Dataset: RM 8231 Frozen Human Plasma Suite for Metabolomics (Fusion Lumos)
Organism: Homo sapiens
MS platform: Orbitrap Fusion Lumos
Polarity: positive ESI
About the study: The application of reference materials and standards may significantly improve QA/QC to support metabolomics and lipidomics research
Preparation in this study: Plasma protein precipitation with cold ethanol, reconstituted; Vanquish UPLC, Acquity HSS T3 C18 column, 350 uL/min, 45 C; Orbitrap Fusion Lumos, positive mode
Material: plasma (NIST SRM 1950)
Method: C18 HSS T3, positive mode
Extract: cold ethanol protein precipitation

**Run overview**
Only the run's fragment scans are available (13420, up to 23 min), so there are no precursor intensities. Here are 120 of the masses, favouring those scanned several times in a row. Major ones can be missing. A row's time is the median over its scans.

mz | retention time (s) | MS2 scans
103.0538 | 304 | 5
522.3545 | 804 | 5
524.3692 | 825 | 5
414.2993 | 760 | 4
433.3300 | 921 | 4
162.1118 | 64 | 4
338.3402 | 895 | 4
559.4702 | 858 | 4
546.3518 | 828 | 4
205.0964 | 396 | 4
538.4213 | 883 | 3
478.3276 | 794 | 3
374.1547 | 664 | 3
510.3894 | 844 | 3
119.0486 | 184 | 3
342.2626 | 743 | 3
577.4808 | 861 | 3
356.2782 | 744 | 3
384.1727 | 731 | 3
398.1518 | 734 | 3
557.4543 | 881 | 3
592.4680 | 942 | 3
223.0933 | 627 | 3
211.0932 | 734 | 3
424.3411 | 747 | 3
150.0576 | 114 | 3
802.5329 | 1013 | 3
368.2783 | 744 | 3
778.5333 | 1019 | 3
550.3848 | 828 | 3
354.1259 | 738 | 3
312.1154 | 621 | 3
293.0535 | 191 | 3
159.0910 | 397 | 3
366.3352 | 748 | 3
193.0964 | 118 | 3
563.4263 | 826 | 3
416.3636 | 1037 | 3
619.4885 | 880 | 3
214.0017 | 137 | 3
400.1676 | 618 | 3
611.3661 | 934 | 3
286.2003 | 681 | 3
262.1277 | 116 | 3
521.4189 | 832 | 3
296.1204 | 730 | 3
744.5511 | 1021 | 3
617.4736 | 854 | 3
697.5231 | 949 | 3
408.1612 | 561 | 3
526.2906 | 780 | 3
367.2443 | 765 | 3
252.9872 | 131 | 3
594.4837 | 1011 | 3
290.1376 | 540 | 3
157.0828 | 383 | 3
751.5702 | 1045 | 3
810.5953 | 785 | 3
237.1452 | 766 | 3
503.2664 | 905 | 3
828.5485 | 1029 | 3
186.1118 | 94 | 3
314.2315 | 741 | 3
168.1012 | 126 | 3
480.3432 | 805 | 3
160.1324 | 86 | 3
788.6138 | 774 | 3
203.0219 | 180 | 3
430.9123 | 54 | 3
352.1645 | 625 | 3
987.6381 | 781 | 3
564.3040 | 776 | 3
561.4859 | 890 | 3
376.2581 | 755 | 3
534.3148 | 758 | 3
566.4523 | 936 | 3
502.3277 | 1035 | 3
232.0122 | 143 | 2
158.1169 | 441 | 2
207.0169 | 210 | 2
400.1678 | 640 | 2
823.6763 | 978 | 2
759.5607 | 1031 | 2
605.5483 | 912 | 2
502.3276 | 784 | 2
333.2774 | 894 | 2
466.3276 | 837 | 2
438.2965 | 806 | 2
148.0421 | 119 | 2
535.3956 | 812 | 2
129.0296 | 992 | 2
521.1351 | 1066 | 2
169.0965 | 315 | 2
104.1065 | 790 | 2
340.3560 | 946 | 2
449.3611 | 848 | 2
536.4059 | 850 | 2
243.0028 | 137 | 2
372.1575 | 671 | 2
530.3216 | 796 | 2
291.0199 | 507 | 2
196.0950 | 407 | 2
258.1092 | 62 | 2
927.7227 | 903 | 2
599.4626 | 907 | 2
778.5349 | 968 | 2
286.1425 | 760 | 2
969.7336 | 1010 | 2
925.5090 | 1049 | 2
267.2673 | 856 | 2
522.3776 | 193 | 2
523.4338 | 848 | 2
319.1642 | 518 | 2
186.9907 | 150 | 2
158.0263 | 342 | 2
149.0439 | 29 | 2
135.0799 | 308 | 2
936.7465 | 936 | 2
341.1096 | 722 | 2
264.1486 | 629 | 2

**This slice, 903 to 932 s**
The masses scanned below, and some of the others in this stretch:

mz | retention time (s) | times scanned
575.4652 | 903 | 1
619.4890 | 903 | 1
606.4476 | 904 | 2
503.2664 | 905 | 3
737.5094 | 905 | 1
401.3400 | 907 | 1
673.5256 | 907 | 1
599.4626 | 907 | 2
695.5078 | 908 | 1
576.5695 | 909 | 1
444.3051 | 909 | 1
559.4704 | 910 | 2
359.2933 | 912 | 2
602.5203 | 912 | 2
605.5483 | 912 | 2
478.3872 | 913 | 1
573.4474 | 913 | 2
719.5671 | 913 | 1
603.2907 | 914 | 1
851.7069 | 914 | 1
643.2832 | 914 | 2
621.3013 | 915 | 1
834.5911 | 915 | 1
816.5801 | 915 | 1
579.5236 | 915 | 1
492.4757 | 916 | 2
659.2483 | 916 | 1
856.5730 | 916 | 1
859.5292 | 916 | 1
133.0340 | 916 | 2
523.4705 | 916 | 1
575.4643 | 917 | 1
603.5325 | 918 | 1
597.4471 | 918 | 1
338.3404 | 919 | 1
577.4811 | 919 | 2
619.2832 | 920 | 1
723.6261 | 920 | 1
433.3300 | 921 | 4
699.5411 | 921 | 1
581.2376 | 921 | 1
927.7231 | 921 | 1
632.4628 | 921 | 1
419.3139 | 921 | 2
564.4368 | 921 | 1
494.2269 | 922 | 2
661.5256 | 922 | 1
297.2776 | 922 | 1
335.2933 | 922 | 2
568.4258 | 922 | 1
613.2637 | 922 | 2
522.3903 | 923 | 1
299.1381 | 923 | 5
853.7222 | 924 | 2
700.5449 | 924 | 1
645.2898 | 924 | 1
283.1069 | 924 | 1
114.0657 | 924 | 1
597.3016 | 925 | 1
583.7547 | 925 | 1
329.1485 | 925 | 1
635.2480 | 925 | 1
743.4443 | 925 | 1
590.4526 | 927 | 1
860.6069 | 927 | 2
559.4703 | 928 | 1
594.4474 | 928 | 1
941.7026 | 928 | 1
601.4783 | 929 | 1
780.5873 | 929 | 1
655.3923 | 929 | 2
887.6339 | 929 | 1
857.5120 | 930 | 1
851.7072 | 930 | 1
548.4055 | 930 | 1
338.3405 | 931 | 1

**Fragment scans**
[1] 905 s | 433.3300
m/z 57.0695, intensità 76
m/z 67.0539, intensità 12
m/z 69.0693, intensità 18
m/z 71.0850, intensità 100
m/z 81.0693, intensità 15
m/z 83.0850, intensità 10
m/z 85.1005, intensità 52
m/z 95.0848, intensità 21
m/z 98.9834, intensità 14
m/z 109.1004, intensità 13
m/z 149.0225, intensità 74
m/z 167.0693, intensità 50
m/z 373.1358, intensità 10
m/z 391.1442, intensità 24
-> Tentatively CCCCCCCCCCOC(=O)c1ccccc1C(=O)OCCC(C)CC(C)(C)C or a related isomer (C27H44O4, [M+H]+).
Assigned peaks: m/z 57.0695 C4H9+ | m/z 67.0539 C5H7+ | m/z 69.0693 C5H9+ | m/z 71.0850 C5H11+ | m/z 81.0693 C6H9+ | m/z 83.0850 C6H11+ | m/z 85.1005 C6H13+ | m/z 95.0848 C7H11+ | m/z 109.1004 C8H13+ | m/z 149.0225 C8H5O3+ | m/z 167.0693 C9H11O3+

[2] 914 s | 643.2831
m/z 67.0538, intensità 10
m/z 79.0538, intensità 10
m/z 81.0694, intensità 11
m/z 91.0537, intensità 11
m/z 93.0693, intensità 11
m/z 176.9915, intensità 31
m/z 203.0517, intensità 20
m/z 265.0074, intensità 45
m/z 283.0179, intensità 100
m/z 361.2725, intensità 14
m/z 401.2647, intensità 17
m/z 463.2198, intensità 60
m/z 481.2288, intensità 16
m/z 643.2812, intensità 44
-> Lipid LPI 20:4 (C29H49O12P, [M+Na]+); chains and positions are not fixed.
Assigned peaks: m/z 67.0538 C5H7+ | m/z 79.0538 C6H7+ | m/z 81.0694 C6H9+ | m/z 91.0537 C7H7+ | m/z 93.0693 C7H9+ | m/z 176.9915 C3H7NaO5P+ | m/z 203.0517 C6H12NaO6+ | m/z 265.0074 C6H11NaO8P+ | m/z 283.0179 C6H13NaO9P+ | m/z 361.2725 C23H37O3+ | m/z 463.2198 C23H37NaO6P+ | m/z 481.2288 C23H39NaO7P+ | m/z 643.2812 C29H49NaO12P+ precursor

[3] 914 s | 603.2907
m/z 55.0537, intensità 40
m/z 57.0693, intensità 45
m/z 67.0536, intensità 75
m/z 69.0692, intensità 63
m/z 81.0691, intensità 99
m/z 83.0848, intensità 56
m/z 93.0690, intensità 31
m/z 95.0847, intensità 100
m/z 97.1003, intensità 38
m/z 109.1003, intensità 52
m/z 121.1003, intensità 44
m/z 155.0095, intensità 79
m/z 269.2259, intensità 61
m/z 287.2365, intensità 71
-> Probably LPI 20:4, C29H49O12P, as [M+H-H2O]+.
Assigned peaks: m/z 55.0537 C4H7+ | m/z 57.0693 C4H9+ | m/z 67.0536 C5H7+ | m/z 69.0692 C5H9+ | m/z 81.0691 C6H9+ | m/z 83.0848 C6H11+ | m/z 93.0690 C7H9+ | m/z 95.0847 C7H11+ | m/z 97.1003 C7H13+ | m/z 109.1003 C8H13+ | m/z 121.1003 C9H13+ | m/z 155.0095 C3H8O5P+

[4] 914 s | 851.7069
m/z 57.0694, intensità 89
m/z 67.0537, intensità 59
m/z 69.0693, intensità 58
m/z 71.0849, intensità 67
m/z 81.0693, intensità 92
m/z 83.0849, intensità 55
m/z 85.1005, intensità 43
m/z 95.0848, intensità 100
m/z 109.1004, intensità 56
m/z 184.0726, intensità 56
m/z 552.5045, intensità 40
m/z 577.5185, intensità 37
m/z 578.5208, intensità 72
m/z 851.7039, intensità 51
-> Low-mass fragments fit 109.1004 C8H13+, 95.0848 C7H11+, 85.1005 C6H13+, 83.0849 C6H11+, 81.0693 C6H9+, 71.0849 C5H11+, 69.0693 C5H9+, 67.0537 C5H7+, 57.0694 C4H9+. No formula scored well. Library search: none.

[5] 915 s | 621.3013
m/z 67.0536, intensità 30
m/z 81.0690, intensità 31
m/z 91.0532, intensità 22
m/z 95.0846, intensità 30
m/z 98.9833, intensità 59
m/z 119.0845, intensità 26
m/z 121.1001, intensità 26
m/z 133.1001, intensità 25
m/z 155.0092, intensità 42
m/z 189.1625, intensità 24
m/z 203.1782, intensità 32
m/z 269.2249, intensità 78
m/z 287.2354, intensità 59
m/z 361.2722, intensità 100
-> Comes out with scan 2, and the two masses fit one molecule, C29H49O12P, as [M+Na]+ there and [M+H]+ here. A weak lead: LPI 20:4, C29H49O12P, [M+H]+.
Assigned peaks: m/z 67.0536 C5H7+ | m/z 81.0690 C6H9+ | m/z 91.0532 C7H7+ | m/z 95.0846 C7H11+ | m/z 98.9833 H4O4P+ | m/z 119.0845 C9H11+ | m/z 121.1001 C9H13+ | m/z 133.1001 C10H13+ | m/z 155.0092 C3H8O5P+ | m/z 189.1625 C14H21+ | m/z 203.1782 C15H23+ | m/z 269.2249 C20H29+ | m/z 287.2354 C20H31O+ | m/z 361.2722 C23H37O3+

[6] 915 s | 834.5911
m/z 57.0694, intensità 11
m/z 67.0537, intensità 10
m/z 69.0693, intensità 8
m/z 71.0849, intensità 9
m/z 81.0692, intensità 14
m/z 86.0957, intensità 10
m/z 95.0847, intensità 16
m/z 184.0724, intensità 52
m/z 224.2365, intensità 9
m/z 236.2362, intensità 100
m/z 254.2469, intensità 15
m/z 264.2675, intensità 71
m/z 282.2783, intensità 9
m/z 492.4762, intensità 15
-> Low-mass fragments fit 95.0847 C7H11+, 86.0957 C5H12N+, 81.0692 C6H9+, 71.0849 C5H11+, 69.0693 C5H9+, 67.0537 C5H7+, 57.0694 C4H9+. No formula scored well. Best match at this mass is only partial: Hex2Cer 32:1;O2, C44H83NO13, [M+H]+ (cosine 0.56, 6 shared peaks).

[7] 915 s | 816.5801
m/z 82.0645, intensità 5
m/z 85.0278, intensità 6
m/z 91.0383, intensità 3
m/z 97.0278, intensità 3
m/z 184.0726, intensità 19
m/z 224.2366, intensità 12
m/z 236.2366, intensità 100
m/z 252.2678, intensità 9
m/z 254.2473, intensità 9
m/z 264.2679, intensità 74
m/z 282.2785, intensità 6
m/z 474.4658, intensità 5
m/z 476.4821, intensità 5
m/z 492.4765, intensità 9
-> A weak lead: Hex2Cer 32:1;O2, C44H83NO13, [M+H-H2O]+.
Assigned peaks: m/z 82.0645 C5H8N+ | m/z 85.0278 C4H5O2+ | m/z 224.2366 C15H30N+ | m/z 236.2366 C16H30N+ | m/z 252.2678 C17H34N+

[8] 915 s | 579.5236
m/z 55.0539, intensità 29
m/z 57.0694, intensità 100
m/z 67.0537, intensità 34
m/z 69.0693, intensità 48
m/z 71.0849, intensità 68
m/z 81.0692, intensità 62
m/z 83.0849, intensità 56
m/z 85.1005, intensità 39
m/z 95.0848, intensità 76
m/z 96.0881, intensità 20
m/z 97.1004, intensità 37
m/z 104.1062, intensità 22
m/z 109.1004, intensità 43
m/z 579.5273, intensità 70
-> Low-mass fragments fit 109.1004 C8H13+, 104.1062 C5H14NO+, 97.1004 C7H13+, 95.0848 C7H11+, 85.1005 C6H13+, 83.0849 C6H11+, 81.0692 C6H9+, 71.0849 C5H11+, 69.0693 C5H9+, 67.0537 C5H7+, 57.0694 C4H9+, 55.0539 C4H7+. Ranked ion formulas (unconfirmed): C39H67N2O+, score 0.17. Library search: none.

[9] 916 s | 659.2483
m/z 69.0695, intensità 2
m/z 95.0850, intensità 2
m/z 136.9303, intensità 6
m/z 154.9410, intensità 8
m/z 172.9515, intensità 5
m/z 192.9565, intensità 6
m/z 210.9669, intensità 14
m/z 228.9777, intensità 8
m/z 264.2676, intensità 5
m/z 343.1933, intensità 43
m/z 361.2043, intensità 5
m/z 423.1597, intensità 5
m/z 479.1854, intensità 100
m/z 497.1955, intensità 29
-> Neutral losses: C6H10O5 to 497.1955, C6H12O6 to 479.1854. No formula scored well. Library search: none.

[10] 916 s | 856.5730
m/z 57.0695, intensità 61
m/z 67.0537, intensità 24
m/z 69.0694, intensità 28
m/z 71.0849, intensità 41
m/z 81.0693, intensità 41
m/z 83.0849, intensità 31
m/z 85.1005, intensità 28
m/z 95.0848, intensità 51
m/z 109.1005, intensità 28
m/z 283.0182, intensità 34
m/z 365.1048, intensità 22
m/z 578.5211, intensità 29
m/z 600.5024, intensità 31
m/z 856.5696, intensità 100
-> Probably Hex2Cer 32:1;O2, C44H83NO13, as [M+Na]+. A better scan would help confirm this.
Assigned peaks: m/z 57.0695 C4H9+ | m/z 67.0537 C5H7+ | m/z 69.0694 C5H9+ | m/z 71.0849 C5H11+ | m/z 81.0693 C6H9+ | m/z 83.0849 C6H11+ | m/z 85.1005 C6H13+ | m/z 95.0848 C7H11+ | m/z 109.1005 C8H13+ | m/z 365.1048 C14H21O11+ | m/z 856.5696 C44H83NNaO13+ precursor

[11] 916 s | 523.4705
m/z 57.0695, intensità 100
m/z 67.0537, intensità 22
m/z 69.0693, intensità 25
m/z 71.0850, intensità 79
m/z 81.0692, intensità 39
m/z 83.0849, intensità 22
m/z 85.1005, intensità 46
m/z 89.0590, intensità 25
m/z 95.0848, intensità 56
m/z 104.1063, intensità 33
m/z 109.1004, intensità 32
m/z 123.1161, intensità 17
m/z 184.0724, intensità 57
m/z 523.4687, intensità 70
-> Low-mass fragments fit 123.1161 C9H15+, 109.1004 C8H13+, 104.1063 C5H14NO+, 95.0848 C7H11+, 89.0590 C4H9O2+, 85.1005 C6H13+, 83.0849 C6H11+, 81.0692 C6H9+, 71.0850 C5H11+, 69.0693 C5H9+, 67.0537 C5H7+, 57.0695 C4H9+. No formula scored well. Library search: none.

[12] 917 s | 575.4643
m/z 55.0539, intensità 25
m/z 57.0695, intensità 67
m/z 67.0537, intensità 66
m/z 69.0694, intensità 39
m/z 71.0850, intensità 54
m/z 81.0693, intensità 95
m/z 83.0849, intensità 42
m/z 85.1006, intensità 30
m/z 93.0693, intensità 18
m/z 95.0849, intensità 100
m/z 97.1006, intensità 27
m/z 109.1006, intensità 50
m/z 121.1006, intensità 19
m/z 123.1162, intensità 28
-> Best ion formula, uncertain: C36H63O5+.
Assigned peaks: m/z 55.0539 C4H7+ | m/z 57.0695 C4H9+ | m/z 67.0537 C5H7+ | m/z 69.0694 C5H9+ | m/z 71.0850 C5H11+ | m/z 81.0693 C6H9+ | m/z 83.0849 C6H11+ | m/z 85.1006 C6H13+ | m/z 93.0693 C7H9+ | m/z 95.0849 C7H11+ | m/z 97.1006 C7H13+ | m/z 109.1006 C8H13+ | m/z 121.1006 C9H13+ | m/z 123.1162 C9H15+

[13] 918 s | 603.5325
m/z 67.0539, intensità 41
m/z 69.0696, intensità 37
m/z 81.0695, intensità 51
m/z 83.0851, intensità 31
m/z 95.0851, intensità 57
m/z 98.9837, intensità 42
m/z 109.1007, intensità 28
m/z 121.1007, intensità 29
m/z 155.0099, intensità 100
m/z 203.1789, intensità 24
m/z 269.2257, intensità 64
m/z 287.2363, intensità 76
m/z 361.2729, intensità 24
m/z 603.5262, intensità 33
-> The ion is C39H71O4+. A better scan would help confirm this.
Assigned peaks: m/z 67.0539 C5H7+ | m/z 69.0696 C5H9+ | m/z 81.0695 C6H9+ | m/z 83.0851 C6H11+ | m/z 95.0851 C7H11+ | m/z 109.1007 C8H13+ | m/z 121.1007 C9H13+ | m/z 203.1789 C15H23+ | m/z 603.5262 C39H71O4+ precursor

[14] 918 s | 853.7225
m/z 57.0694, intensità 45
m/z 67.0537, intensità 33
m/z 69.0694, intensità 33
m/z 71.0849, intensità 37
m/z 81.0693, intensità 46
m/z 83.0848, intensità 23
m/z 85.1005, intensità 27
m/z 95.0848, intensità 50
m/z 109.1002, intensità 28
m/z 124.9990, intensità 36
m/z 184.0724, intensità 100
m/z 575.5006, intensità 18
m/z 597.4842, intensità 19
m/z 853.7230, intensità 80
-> Low-mass fragments fit 109.1002 C8H13+, 95.0848 C7H11+, 85.1005 C6H13+, 83.0848 C6H11+, 81.0693 C6H9+, 71.0849 C5H11+, 69.0694 C5H9+, 67.0537 C5H7+, 57.0694 C4H9+. No formula scored well. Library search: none.

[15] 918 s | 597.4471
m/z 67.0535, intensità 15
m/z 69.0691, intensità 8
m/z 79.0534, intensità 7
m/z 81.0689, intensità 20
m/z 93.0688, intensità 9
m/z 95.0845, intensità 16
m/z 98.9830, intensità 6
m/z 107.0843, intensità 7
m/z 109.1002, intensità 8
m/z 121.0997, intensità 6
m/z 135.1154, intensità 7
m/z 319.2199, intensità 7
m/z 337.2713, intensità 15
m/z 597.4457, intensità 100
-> Best ion formula, uncertain: C36H62NaO5+. This ion alone may not settle the call.
Assigned peaks: m/z 67.0535 C5H7+ | m/z 69.0691 C5H9+ | m/z 79.0534 C6H7+ | m/z 81.0689 C6H9+ | m/z 93.0688 C7H9+ | m/z 95.0845 C7H11+ | m/z 107.0843 C8H11+ | m/z 109.1002 C8H13+ | m/z 121.0997 C9H13+ | m/z 135.1154 C10H15+ | m/z 337.2713 C21H37O3+ | m/z 597.4457 C36H62NaO5+ precursor

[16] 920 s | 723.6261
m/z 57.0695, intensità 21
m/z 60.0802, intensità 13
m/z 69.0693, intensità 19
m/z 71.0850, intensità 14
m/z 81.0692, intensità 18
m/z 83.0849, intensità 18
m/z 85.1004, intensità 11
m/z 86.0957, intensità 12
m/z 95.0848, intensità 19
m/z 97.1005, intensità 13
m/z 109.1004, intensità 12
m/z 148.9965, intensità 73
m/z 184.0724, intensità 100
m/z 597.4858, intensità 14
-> Low-mass fragments fit 109.1004 C8H13+, 97.1005 C7H13+, 95.0848 C7H11+, 86.0957 C5H12N+, 85.1004 C6H13+, 83.0849 C6H11+, 81.0692 C6H9+, 71.0850 C5H11+, 69.0693 C5H9+, 60.0802 C3H10N+, 57.0695 C4H9+. No formula scored well. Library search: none.

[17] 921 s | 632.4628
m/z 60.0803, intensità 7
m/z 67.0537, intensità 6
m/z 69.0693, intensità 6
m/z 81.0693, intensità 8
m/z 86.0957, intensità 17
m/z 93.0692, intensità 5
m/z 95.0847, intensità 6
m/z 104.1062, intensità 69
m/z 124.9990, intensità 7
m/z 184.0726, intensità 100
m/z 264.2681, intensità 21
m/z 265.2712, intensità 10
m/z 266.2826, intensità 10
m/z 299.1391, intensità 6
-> C34H67NO7P+ fits the precursor's mass; [M+H]+ of C34H66NO7P. Structure not assigned.
Assigned peaks: m/z 60.0803 C3H10N+ | m/z 67.0537 C5H7+ | m/z 69.0693 C5H9+ | m/z 81.0693 C6H9+ | m/z 86.0957 C5H12N+ | m/z 93.0692 C7H9+ | m/z 95.0847 C7H11+ | m/z 104.1062 C5H14NO+ | m/z 124.9990 C2H6O4P+ | m/z 184.0726 C5H15NO4P+ | m/z 266.2826 C18H36N+ | m/z 299.1391 C15H24O4P+

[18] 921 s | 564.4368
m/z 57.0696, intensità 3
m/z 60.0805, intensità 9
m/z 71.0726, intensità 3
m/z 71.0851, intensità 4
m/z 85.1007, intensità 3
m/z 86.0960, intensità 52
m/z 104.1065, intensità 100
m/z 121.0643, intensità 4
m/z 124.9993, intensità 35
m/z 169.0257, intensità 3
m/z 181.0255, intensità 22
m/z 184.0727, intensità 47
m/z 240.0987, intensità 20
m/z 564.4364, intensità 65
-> Likely formula C30H62NO6P ([M+H]+, ion C30H63NO6P+).
Assigned peaks: m/z 60.0805 C3H10N+ | m/z 86.0960 C5H12N+ | m/z 104.1065 C5H14NO+ | m/z 121.0643 C8H9O+ | m/z 124.9993 C2H6O4P+ | m/z 181.0255 C5H10O5P+ | m/z 184.0727 C5H15NO4P+ | m/z 240.0987 C8H19NO5P+ | m/z 564.4364 C30H63NO6P+ precursor

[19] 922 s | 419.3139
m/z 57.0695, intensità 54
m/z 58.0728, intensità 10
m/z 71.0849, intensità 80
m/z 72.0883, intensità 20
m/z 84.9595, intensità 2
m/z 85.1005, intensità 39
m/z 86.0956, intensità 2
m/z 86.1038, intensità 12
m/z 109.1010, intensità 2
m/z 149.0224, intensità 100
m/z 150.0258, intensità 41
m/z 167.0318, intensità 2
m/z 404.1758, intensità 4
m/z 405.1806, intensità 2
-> Ranked ion formulas (unconfirmed): C26H43O4+, score 0.74. If right, neutral C26H42O4, [M+H]+. Under C26H43O4+: assigned ions: 149.0224 C8H5O3+, 85.1005 C6H13+, 71.0849 C5H11+, 57.0695 C4H9+. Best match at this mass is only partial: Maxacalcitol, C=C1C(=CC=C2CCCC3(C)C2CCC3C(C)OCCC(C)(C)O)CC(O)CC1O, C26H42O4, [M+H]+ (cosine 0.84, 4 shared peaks).

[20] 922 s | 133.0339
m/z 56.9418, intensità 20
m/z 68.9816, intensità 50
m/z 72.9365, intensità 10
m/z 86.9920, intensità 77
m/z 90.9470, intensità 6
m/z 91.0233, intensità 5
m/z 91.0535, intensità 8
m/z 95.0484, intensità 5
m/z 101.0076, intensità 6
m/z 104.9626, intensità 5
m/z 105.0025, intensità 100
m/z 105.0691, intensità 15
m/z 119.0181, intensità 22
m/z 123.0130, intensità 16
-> Reads as magnesium adduct ion (MgC3H9O4+).

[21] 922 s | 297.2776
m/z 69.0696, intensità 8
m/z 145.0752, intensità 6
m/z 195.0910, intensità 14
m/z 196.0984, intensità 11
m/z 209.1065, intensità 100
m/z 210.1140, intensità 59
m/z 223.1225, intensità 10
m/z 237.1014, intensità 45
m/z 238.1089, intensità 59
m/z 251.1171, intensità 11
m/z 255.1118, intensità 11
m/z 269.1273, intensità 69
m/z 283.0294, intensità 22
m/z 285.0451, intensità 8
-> Low-mass fragments fit 69.0696 C5H9+. No formula scored well. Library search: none.

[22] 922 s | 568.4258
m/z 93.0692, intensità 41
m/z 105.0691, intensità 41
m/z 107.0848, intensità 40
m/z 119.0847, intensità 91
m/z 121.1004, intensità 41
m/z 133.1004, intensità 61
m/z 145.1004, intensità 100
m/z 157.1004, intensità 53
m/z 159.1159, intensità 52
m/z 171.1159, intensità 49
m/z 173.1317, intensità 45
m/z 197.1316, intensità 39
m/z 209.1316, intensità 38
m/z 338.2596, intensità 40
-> Low-mass fragments fit 173.1317 C13H17+, 171.1159 C13H15+, 159.1159 C12H15+, 157.1004 C12H13+, 145.1004 C11H13+, 133.1004 C10H13+, 121.1004 C9H13+, 119.0847 C9H11+, 107.0848 C8H11+, 105.0691 C8H9+, 93.0692 C7H9+. Ranked ion formulas (unconfirmed): C36H59NO2P+, score 0.15. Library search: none.

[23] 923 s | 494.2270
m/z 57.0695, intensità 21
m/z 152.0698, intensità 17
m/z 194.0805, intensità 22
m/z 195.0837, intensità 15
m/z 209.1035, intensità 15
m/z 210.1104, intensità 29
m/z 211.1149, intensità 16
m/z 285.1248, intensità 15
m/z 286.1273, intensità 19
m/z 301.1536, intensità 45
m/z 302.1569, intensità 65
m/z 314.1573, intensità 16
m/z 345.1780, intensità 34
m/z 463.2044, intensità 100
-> Best ion formula, uncertain: C27H32N3O6+. A better scan would help confirm this.
Assigned peaks: m/z 57.0695 C4H9+ | m/z 152.0698 C8H10NO2+ | m/z 194.0805 C10H12NO3+ | m/z 209.1035 C11H15NO3+• | m/z 210.1104 C11H16NO3+ | m/z 285.1248 C21H17O+ | m/z 286.1273 C13H20NO6+ | m/z 301.1536 C17H21N2O3+ | m/z 302.1569 C14H24NO6+ | m/z 314.1573 C15H24NO6+ | m/z 345.1780 C19H25N2O4+

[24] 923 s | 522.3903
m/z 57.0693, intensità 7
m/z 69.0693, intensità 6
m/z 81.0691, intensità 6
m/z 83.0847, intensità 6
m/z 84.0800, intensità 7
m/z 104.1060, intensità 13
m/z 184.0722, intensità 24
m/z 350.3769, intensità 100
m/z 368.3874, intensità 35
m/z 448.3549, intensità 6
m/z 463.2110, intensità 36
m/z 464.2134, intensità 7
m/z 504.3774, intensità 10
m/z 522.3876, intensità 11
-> Best ion formula, uncertain: C27H57NO6P+.
Assigned peaks: m/z 57.0693 C4H9+ | m/z 69.0693 C5H9+ | m/z 81.0691 C6H9+ | m/z 83.0847 C6H11+ | m/z 84.0800 C5H10N+ | m/z 104.1060 C5H14NO+ | m/z 184.0722 C5H15NO4P+ | m/z 350.3769 C24H48N+ | m/z 368.3874 C24H50NO+ | m/z 504.3774 C27H55NO5P+ | m/z 522.3876 C27H57NO6P+ precursor

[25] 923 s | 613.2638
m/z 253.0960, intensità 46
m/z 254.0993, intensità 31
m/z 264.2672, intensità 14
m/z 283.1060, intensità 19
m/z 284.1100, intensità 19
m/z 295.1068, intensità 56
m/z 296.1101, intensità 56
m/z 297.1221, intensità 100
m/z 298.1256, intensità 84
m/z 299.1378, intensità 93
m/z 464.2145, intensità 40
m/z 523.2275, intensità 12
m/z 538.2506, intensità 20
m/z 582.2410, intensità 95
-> Best ion formula, uncertain: C34H37N4O7+.
Assigned peaks: m/z 253.0960 C15H13N2O2+ | m/z 254.0993 C10H14N4O4+• | m/z 283.1060 C16H15N2O3+ | m/z 284.1100 C13H18NO6+ | m/z 295.1068 C17H15N2O3+ | m/z 296.1101 C14H18NO6+ | m/z 297.1221 C17H17N2O3+ | m/z 298.1256 C14H20NO6+ | m/z 299.1378 C17H19N2O3+ | m/z 464.2145 C26H30N3O5+ | m/z 523.2275 C28H33N3O7+•

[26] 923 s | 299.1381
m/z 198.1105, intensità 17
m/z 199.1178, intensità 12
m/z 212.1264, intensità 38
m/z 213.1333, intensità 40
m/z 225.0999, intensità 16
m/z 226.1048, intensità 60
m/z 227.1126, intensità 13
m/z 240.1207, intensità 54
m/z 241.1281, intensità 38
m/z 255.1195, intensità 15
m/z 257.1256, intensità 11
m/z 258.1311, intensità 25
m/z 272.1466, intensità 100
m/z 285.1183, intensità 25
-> Best ion formula, uncertain: C17H19N2O3+. A better scan would help confirm this. Much of the strong signal is not assigned to this ion.

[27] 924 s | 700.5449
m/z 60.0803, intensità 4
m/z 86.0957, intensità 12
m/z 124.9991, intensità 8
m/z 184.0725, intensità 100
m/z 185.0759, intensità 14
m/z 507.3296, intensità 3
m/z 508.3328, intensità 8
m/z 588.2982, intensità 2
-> Probably SM 34:3;O2, C39H75N2O6P, as [M+H]+. The selected precursor is its M+1 isotope peak.

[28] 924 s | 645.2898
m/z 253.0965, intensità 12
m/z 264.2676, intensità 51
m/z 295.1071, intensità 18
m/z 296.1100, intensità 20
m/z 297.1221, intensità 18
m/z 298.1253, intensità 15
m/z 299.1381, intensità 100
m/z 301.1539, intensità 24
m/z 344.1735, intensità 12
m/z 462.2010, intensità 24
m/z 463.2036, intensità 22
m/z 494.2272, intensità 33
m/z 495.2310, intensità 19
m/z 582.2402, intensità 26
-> Likely formula C35H40N4O8 ([M+H]+, ion C35H41N4O8+). A better scan would help confirm this.
Possible structures for C35H40N4O8 [M+H]+ (probability): C=CC1=C(C)C(=C(OC)c2[nH]c(C(OC)c3[nH]c(C=C4NC(=O)C(C)=C4C=C)c(C)c3CCC(=O)O)c(CCC(=O)O)c2C)NC1=O: 12% | something else: 88%
Assigned peaks: m/z 296.1100 C14H18NO6+ | m/z 297.1221 C17H17N2O3+ | m/z 299.1381 C17H19N2O3+ | m/z 344.1735 C22H22N3O+ | m/z 463.2036 C23H31N2O8+

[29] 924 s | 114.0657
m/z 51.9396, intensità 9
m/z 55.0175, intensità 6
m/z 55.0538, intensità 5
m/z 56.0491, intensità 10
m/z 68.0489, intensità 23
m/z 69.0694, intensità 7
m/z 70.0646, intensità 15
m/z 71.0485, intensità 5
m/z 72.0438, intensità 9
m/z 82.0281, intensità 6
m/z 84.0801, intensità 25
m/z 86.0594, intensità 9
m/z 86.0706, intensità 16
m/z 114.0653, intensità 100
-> Likely formula C4H7N3O ([M+H]+, ion C4H8N3O+).

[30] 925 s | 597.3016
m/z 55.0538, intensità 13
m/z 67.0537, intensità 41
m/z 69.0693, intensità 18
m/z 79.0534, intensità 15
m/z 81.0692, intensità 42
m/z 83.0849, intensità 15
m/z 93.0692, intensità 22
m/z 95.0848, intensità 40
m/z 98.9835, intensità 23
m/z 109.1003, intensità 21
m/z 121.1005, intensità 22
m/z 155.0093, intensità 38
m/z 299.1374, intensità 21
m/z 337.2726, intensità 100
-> Probably LPI 18:2, C27H49O12P, as [M+H]+.
Assigned peaks: m/z 55.0538 C4H7+ | m/z 67.0537 C5H7+ | m/z 69.0693 C5H9+ | m/z 79.0534 C6H7+ | m/z 81.0692 C6H9+ | m/z 83.0849 C6H11+ | m/z 93.0692 C7H9+ | m/z 95.0848 C7H11+ | m/z 98.9835 H4O4P+ | m/z 109.1003 C8H13+ | m/z 121.1005 C9H13+ | m/z 155.0093 C3H8O5P+ | m/z 337.2726 C21H37O3+

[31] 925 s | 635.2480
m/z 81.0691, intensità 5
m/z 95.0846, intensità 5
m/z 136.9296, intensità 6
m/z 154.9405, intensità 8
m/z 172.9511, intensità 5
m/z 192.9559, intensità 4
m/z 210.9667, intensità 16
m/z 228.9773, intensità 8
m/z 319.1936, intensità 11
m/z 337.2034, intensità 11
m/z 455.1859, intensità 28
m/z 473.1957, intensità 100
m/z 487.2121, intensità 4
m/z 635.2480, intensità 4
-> Best ion formula, uncertain: C34H36N4NaO7+. This ion alone may not settle the call.
Assigned peaks: m/z 81.0691 C6H9+ | m/z 95.0846 C7H11+ | m/z 455.1859 C21H28N4NaO6+ | m/z 635.2480 C34H36N4NaO7+ precursor

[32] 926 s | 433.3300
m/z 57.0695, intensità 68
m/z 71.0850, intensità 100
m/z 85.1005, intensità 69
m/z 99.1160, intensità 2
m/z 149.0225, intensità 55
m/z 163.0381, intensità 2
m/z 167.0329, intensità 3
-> Likely formula C27H44O4 ([M+H]+, ion C27H45O4+).
Possible structures for C27H44O4 [M+H]+ (probability): CC(C)CCCCCCCOC(=O)c1ccccc1C(=O)OCCCCCCC(C)C: 14% | 2-O-decyl 1-O-nonyl benzene-1,2-dicarboxylate, CCCCCCCCCCOC(=O)c1ccccc1C(=O)OCCCCCCCCC: 9% | something else: 77%
Assigned peaks: m/z 57.0695 C4H9+ | m/z 71.0850 C5H11+ | m/z 85.1005 C6H13+ | m/z 149.0225 C8H5O3+

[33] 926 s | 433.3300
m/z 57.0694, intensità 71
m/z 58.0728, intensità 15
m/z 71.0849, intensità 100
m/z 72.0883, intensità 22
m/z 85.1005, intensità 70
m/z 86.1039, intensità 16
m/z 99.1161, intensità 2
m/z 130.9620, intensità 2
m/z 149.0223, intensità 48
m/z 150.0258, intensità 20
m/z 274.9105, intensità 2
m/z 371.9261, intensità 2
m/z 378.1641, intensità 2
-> Likely formula C27H44O4 ([M+H]+, ion C27H45O4+). Class: Benzene and substituted derivatives.
Possible structures for C27H44O4 [M+H]+ (probability): CC(C)CCCCCCCOC(=O)c1ccccc1C(=O)OCCCCCCC(C)C: 14% | 2-O-decyl 1-O-nonyl benzene-1,2-dicarboxylate, CCCCCCCCCCOC(=O)c1ccccc1C(=O)OCCCCCCCCC: 9% | something else: 77%
Assigned peaks: m/z 57.0694 C4H9+ | m/z 71.0849 C5H11+ | m/z 85.1005 C6H13+ | m/z 149.0223 C8H5O3+

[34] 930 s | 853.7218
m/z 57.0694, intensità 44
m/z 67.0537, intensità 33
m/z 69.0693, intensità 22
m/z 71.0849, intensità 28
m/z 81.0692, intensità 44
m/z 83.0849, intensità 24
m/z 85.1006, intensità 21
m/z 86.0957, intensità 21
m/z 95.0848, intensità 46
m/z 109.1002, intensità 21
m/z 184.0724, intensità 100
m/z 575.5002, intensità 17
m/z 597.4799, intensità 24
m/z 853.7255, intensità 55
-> Low-mass fragments fit 109.1002 C8H13+, 95.0848 C7H11+, 86.0957 C5H12N+, 85.1006 C6H13+, 83.0849 C6H11+, 81.0692 C6H9+, 71.0849 C5H11+, 69.0693 C5H9+, 67.0537 C5H7+, 57.0694 C4H9+. No formula scored well. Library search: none.

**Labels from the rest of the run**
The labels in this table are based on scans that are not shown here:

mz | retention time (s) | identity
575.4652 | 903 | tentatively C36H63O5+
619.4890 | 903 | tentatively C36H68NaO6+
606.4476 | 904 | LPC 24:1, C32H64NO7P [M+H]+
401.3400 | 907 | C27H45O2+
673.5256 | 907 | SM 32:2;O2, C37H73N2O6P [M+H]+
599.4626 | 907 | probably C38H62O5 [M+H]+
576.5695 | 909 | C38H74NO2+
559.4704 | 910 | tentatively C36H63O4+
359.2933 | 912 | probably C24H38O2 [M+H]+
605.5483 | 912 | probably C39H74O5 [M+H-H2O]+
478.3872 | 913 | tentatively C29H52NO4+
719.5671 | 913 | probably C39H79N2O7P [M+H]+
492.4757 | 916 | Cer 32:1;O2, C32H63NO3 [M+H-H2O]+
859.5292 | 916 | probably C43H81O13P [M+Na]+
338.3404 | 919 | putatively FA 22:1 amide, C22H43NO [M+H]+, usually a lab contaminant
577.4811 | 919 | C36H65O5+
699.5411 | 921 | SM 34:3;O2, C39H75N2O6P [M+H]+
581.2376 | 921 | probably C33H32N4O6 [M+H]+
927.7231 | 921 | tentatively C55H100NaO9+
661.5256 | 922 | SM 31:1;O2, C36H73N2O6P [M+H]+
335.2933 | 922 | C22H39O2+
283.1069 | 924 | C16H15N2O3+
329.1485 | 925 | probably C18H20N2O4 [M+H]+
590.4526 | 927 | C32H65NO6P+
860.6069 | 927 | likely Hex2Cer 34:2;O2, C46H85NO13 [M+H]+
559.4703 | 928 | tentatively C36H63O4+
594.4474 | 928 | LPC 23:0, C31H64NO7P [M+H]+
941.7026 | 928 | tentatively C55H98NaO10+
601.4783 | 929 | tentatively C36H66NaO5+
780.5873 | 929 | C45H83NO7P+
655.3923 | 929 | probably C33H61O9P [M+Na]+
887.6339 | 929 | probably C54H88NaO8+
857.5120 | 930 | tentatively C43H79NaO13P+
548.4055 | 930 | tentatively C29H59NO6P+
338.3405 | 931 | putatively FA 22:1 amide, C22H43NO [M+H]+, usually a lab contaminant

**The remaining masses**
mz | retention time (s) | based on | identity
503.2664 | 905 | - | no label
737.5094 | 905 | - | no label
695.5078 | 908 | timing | probably [M+Na]+ of the molecule that gives 673.5256 (SM 32:2;O2)
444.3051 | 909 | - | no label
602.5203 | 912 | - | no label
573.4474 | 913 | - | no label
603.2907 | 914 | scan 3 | likely LPI 20:4, C29H49O12P [M+H-H2O]+
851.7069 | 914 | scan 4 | no label
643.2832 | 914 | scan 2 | LPI 20:4, C29H49O12P [M+Na]+
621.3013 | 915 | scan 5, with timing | probably [M+H]+ of the molecule that gives 643.2832 (LPI 20:4)
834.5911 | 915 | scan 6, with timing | probably [M+H]+ of the molecule that gives 856.5730 (likely Hex2Cer 32:1;O2)
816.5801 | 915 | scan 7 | tentatively Hex2Cer 32:1;O2, C44H83NO13 [M+H-H2O]+
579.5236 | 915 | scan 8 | no label
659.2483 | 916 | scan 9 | no label
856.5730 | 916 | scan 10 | likely Hex2Cer 32:1;O2, C44H83NO13 [M+Na]+
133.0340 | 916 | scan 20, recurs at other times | probably a magnesium adduct ion (perhaps background, or a peak's tail)
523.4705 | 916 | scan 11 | no label
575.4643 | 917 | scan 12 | tentatively C36H63O5+
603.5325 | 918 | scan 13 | probably C39H71O4+
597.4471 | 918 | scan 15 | tentatively C36H62NaO5+
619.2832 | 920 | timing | probably [M+Na]+ of the molecule that gives 597.3016 (likely LPI 18:2)
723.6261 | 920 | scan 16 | no label
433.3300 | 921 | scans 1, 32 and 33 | tentatively CCCCCCCCCCOC(=O)c1ccccc1C(=O)OCCC(C)CC(C)(C)C or an isomer, C27H44O4 [M+H]+, usually a lab contaminant
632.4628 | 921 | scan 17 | probably C34H66NO7P [M+H]+
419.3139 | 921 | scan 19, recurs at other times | no label (perhaps background, or a peak's tail)
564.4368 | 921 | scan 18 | probably C30H62NO6P [M+H]+
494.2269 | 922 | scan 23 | tentatively C27H32N3O6+
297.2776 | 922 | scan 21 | no label
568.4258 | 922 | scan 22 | no label
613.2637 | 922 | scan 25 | tentatively C34H37N4O7+
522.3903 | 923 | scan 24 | tentatively C27H57NO6P+
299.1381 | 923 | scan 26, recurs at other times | tentatively C17H19N2O3+ (the spectrum may be mixed) (perhaps background, or a peak's tail)
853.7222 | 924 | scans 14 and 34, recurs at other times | no label (perhaps background, or a peak's tail)
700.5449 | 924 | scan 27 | perhaps an isotope peak of C39H76N2O6P+
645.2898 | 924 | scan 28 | probably C35H40N4O8 [M+H]+
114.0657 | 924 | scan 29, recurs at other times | probably C4H7N3O [M+H]+ (perhaps background, or a peak's tail)
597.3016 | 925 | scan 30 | likely LPI 18:2, C27H49O12P [M+H]+
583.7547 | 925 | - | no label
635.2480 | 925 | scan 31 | tentatively C34H36N4NaO7+
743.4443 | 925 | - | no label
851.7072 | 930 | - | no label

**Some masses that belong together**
- At 907 s, 2 masses probably come from one molecule, SM 32:2;O2 (C37H73N2O6P): 673.5256 [M+H]+ and 695.5078 [M+Na]+.
- At 914 s, 2 masses probably come from one molecule, LPI 20:4 (C29H49O12P): 643.2832 [M+Na]+ and 621.3013 [M+H]+.
- At 916 s, 2 masses probably come from one molecule, likely Hex2Cer 32:1;O2 (C44H83NO13): 856.5730 [M+Na]+ and 834.5911 [M+H]+.
- At 925 s, 2 masses probably come from one molecule, likely LPI 18:2 (C27H49O12P): 597.3016 [M+H]+ and 619.2832 [M+Na]+.